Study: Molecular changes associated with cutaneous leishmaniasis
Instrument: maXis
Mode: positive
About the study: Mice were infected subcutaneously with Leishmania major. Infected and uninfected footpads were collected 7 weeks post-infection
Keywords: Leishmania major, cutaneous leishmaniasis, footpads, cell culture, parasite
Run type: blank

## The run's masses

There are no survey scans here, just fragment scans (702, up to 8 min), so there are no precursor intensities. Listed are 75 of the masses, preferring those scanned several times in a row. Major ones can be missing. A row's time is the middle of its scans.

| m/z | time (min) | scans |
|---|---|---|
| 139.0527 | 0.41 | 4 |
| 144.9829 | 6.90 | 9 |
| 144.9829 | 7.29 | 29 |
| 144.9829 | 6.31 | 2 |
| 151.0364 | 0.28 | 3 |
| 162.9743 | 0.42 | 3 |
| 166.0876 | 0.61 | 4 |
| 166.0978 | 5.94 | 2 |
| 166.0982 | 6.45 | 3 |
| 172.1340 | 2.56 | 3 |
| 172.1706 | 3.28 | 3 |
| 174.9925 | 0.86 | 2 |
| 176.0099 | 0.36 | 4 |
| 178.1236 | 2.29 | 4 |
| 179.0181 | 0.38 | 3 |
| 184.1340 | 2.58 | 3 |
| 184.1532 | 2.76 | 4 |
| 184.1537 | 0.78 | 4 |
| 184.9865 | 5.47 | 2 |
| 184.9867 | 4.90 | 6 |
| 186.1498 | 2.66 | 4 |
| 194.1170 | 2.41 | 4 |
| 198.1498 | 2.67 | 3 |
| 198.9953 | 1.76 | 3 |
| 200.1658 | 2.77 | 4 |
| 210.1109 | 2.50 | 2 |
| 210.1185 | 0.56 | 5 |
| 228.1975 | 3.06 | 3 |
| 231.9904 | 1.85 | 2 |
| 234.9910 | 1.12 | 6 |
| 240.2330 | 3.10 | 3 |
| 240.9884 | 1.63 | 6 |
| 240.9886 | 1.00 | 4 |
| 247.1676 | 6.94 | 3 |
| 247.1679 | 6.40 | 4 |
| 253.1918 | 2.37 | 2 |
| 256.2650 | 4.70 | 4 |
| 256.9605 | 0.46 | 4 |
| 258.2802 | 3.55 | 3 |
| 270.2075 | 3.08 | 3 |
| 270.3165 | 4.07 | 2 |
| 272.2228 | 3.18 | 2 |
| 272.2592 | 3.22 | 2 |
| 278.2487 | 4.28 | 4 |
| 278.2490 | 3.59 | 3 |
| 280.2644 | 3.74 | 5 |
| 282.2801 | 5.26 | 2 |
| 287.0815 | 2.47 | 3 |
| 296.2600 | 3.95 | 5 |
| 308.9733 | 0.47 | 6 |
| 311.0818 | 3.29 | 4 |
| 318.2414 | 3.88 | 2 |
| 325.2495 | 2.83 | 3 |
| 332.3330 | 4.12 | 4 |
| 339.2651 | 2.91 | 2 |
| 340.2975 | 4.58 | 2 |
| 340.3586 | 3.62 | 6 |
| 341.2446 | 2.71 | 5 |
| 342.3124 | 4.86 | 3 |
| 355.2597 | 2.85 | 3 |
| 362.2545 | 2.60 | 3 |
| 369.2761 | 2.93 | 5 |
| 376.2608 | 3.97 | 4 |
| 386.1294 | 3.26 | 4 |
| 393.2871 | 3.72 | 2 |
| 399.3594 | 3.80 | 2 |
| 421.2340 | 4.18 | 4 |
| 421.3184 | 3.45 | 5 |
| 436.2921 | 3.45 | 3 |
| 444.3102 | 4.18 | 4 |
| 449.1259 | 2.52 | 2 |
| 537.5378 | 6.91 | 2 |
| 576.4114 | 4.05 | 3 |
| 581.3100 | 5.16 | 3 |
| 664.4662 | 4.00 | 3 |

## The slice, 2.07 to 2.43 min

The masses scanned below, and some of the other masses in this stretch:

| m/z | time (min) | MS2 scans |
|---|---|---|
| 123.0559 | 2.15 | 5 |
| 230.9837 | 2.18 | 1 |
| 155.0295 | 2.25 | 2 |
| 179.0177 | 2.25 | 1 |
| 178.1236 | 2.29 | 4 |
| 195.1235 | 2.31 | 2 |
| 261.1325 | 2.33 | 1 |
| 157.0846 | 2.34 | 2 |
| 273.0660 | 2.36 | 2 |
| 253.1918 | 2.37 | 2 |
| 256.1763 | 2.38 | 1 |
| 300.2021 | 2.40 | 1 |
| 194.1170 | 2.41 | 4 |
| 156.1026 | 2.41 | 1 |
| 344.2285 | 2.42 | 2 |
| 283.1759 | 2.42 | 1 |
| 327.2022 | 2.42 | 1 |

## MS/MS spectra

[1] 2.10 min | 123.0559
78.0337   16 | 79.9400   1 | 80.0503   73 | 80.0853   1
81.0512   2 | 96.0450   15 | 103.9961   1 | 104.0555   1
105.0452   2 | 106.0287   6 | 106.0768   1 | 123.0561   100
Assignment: C6H6N2O, seen as [M+H]+; assigned to Nicotinamide, NC(=O)c1cccnc1. Likely class: Pyridines and derivatives.
Peak formulas, by exact mass:
  78.0337 = C5H4N+
  80.0503 = C5H6N+
  96.0450 = C5H6NO+
  106.0287 = C6H4NO+
  123.0561 = precursor
Possible structures for C6H6N2O [M+H]+ (probability):
  Nicotinamide, NC(=O)c1cccnc1 (0.90)
  something else (0.10)

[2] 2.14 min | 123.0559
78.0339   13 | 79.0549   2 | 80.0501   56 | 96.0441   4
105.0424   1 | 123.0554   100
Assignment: Likely Nicotinamide, NC(=O)c1cccnc1 (C6H6N2O, [M+H]+). Likely class: Pyridines and derivatives.
Peak formulas, by exact mass:
  78.0339 = C5H4N+
  80.0501 = C5H6N+
  96.0441 = C5H6NO+
  123.0554 = precursor
Possible structures for C6H6N2O [M+H]+ (probability):
  Nicotinamide, NC(=O)c1cccnc1 (0.89)
  something else (0.11)

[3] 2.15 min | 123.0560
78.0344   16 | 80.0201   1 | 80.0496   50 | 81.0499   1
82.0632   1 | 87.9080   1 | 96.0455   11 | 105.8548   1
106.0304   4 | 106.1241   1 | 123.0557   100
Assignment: C6H6N2O, seen as [M+H]+; assigned to Nicotinamide, NC(=O)c1cccnc1. Likely class: Pyridines and derivatives.
Peak formulas, by exact mass:
  78.0344 = C5H4N+
  80.0496 = C5H6N+
  96.0455 = C5H6NO+
  106.0304 = C6H4NO+
  123.0557 = precursor
Possible structures for C6H6N2O [M+H]+ (probability):
  Nicotinamide, NC(=O)c1cccnc1 (0.90)
  something else (0.10)

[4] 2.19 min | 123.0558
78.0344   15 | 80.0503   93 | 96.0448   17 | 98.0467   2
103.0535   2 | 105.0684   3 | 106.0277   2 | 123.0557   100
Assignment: Likely Nicotinamide, NC(=O)c1cccnc1 (C6H6N2O, [M+H]+). Likely class: Pyridines and derivatives.
Peak formulas, by exact mass:
  78.0344 = C5H4N+
  80.0503 = C5H6N+
  96.0448 = C5H6NO+
  123.0557 = precursor
Possible structures for C6H6N2O [M+H]+ (probability):
  Nicotinamide, NC(=O)c1cccnc1 (0.90)
  something else (0.10)

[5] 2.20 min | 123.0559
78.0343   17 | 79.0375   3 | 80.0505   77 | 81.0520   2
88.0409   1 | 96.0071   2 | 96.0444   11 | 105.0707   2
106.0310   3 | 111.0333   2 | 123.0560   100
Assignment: C6H6N2O, seen as [M+H]+; assigned to Nicotinamide, NC(=O)c1cccnc1. Likely class: Pyridines and derivatives.
Peak formulas, by exact mass:
  78.0343 = C5H4N+
  80.0505 = C5H6N+
  96.0444 = C5H6NO+
  123.0560 = precursor
Possible structures for C6H6N2O [M+H]+ (probability):
  Nicotinamide, NC(=O)c1cccnc1 (0.91)
  something else (0.09)

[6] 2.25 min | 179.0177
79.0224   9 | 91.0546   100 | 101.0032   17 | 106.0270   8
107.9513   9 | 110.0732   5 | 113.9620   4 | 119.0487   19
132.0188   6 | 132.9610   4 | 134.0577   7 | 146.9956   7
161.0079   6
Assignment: Candidate ion formulas, none certain: C9H7O2S+, score 0.08. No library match.

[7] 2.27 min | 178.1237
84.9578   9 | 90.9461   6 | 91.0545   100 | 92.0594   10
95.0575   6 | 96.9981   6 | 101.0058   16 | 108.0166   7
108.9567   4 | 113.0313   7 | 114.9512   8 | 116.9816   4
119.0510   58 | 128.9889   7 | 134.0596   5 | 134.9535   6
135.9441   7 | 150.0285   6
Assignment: Ion formula C11H16NO+; adduct and structure open. A better scan would help confirm this.
Peak formulas, by exact mass:
  91.0545 = C7H7+
  119.0510 = C8H7O+
  134.0596 = C8H8NO+

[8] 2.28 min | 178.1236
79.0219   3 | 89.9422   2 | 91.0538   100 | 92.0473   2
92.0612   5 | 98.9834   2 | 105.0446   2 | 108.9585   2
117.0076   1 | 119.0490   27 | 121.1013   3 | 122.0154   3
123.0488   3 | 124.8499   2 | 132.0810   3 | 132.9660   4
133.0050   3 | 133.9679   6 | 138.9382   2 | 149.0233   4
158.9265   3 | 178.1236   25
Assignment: Ion formula C11H16NO+; adduct and structure open. A better scan would help confirm this.
Peak formulas, by exact mass:
  91.0538 = C7H7+
  119.0490 = C8H7O+
  178.1236 = precursor

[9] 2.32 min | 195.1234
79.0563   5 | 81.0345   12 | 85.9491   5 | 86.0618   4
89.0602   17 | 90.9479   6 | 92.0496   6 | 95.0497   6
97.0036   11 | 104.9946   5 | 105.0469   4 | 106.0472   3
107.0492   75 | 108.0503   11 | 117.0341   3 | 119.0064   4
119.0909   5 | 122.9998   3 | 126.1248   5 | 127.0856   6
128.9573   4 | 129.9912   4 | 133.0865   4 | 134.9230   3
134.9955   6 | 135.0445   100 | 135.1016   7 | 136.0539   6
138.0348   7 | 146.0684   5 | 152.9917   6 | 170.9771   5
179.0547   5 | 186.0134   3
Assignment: Tentative composition C11H16NO2+. The selected precursor is its M+1 isotope peak.

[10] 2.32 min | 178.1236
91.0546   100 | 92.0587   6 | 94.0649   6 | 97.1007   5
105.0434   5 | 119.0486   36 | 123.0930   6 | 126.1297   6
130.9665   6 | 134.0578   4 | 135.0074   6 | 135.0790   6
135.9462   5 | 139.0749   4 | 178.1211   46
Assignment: Ion formula C11H16NO+; adduct and structure open.
Peak formulas, by exact mass:
  91.0546 = C7H7+
  94.0649 = C6H8N+
  97.1007 = C7H13+
  119.0486 = C8H7O+
  135.0790 = C9H11O+
  178.1211 = precursor
Possible structures for C11H16NO [M]+ (probability):
  (2-formylphenyl)methyl-trimethylazanium, C[N+](C)(C)Cc1ccccc1C=O (0.38)
  (4-formylphenyl)methyl-trimethylazanium, C[N+](C)(C)Cc1ccc(C=O)cc1 (0.25)
  trimethyl-(2-oxo-1-phenylethyl)azanium, C[N+](C)(C)C(C=O)c1ccccc1 (0.05)
  trimethyl(phenacyl)azanium, C[N+](C)(C)CC(=O)c1ccccc1 (0.05)
  something else (0.27)

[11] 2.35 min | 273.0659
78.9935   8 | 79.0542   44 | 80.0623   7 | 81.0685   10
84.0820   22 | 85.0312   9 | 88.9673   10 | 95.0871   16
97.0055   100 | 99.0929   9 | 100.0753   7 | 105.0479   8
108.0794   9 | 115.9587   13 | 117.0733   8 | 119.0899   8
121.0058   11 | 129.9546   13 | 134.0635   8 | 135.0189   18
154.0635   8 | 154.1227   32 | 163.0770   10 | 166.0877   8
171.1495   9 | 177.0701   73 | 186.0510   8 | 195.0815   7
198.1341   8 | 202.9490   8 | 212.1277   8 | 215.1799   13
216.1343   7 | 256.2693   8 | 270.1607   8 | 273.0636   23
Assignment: Low-mass fragments fit 99.0929 C5H11N2+, 95.0871 C7H11+, 84.0820 C5H10N+. No confident formula. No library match.

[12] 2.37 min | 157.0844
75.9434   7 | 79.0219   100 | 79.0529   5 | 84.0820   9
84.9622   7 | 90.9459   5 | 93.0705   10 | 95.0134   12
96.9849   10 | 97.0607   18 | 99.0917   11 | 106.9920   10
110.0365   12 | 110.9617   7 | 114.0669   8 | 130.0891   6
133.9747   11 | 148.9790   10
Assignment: Tentative composition C8H13O3+. Another ion of the same compound would help confirm this. Some main peaks are unassigned, so the spectrum may be mixed.

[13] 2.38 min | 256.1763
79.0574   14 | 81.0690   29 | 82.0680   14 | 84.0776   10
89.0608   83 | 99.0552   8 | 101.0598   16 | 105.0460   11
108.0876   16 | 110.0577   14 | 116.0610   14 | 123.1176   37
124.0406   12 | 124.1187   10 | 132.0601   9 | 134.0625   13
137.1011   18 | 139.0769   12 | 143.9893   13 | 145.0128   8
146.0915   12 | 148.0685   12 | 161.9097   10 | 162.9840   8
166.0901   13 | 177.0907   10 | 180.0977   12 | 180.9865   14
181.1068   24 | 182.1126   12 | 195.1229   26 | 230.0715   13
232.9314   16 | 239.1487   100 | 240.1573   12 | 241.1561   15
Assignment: Precursor loses NH3 to 239.1487. Low-mass fragments fit 123.1176 C9H15+. No confident formula. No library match.

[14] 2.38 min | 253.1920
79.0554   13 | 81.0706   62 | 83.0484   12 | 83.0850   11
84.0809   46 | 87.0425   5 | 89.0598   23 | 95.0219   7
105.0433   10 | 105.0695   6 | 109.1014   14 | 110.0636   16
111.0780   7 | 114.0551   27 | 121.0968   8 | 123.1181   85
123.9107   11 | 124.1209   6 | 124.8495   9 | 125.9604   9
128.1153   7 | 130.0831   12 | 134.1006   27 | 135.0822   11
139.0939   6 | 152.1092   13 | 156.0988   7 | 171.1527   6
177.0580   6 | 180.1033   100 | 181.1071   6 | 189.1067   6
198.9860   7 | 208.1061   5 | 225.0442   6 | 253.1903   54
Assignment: Likely formula C14H24N2O2 ([M+H]+, ion C14H25N2O2+).
Peak formulas, by exact mass:
  79.0554 = C6H7+
  81.0706 = C6H9+
  83.0484 = C5H7O+
  83.0850 = C6H11+
  84.0809 = C5H10N+
  87.0425 = C4H7O2+
  105.0433 = C6H5N2+
  105.0695 = C8H9+
  109.1014 = C8H13+
  114.0551 = C5H8NO2+
  121.0968 = C4H13N2O2+
  123.1181 = C9H15+
  135.0822 = C9H11O+
  180.1033 = C10H14NO2+
  253.1903 = precursor
Possible structures for C14H24N2O2 [M+H]+ (probability):
  CC1CC(=O)N(C2CC(C)(C)NC(C)(C)C2)C1=O (0.24)
  1-(2,2,6,6-tetramethylpiperidin-4-yl)piperidine-2,6-dione, CC1(C)CC(N2C(=O)CCCC2=O)CC(C)(C)N1 (0.20)
  something else (0.56)

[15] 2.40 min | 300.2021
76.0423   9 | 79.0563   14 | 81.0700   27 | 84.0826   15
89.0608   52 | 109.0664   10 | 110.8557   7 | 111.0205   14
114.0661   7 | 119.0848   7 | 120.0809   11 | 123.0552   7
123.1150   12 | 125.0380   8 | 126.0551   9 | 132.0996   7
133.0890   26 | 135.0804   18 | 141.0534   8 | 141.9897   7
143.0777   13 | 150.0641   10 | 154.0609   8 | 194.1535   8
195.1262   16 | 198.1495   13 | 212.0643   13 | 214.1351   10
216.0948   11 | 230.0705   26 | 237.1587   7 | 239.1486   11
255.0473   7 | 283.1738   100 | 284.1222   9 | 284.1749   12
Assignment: Precursor loses NH3 to 283.1738. Low-mass fragments fit 89.0608 C4H9O2+, 84.0826 C5H10N+, 79.0563 C6H7+. No confident formula. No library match.

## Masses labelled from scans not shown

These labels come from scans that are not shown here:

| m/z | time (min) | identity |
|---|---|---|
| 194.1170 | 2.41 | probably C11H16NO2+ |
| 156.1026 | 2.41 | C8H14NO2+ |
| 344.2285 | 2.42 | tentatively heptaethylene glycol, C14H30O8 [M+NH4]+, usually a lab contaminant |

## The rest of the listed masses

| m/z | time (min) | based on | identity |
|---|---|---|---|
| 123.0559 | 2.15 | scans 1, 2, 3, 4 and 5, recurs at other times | Nicotinamide, C6H6N2O [M+H]+ (perhaps background, or a peak's tail) |
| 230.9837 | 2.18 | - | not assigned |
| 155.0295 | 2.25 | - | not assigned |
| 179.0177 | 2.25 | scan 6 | not assigned |
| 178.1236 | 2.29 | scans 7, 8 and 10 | probably C11H16NO+ |
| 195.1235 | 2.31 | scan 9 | perhaps an isotope peak of C11H16NO2+ |
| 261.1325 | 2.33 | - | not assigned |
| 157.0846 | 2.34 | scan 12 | tentatively C8H13O3+ (the spectrum may be mixed) |
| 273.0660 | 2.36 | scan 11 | not assigned |
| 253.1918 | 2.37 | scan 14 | probably C14H24N2O2 [M+H]+ |
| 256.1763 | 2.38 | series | probably a PEG-type polymer or detergent, in a series 44.026 Da apart in neutral mass |
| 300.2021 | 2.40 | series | probably a PEG-type polymer or detergent, in a series 44.026 Da apart in neutral mass |
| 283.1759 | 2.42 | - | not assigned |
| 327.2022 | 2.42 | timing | probably [M+H]+ of the molecule that gives 344.2285 (tentatively heptaethylene glycol), usually a lab contaminant |

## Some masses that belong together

- At 2.42 min, 2 masses probably come from one molecule, tentatively heptaethylene glycol (C14H30O8), usually a lab contaminant: 344.2285 [M+NH4]+ and 327.2022 [M+H]+.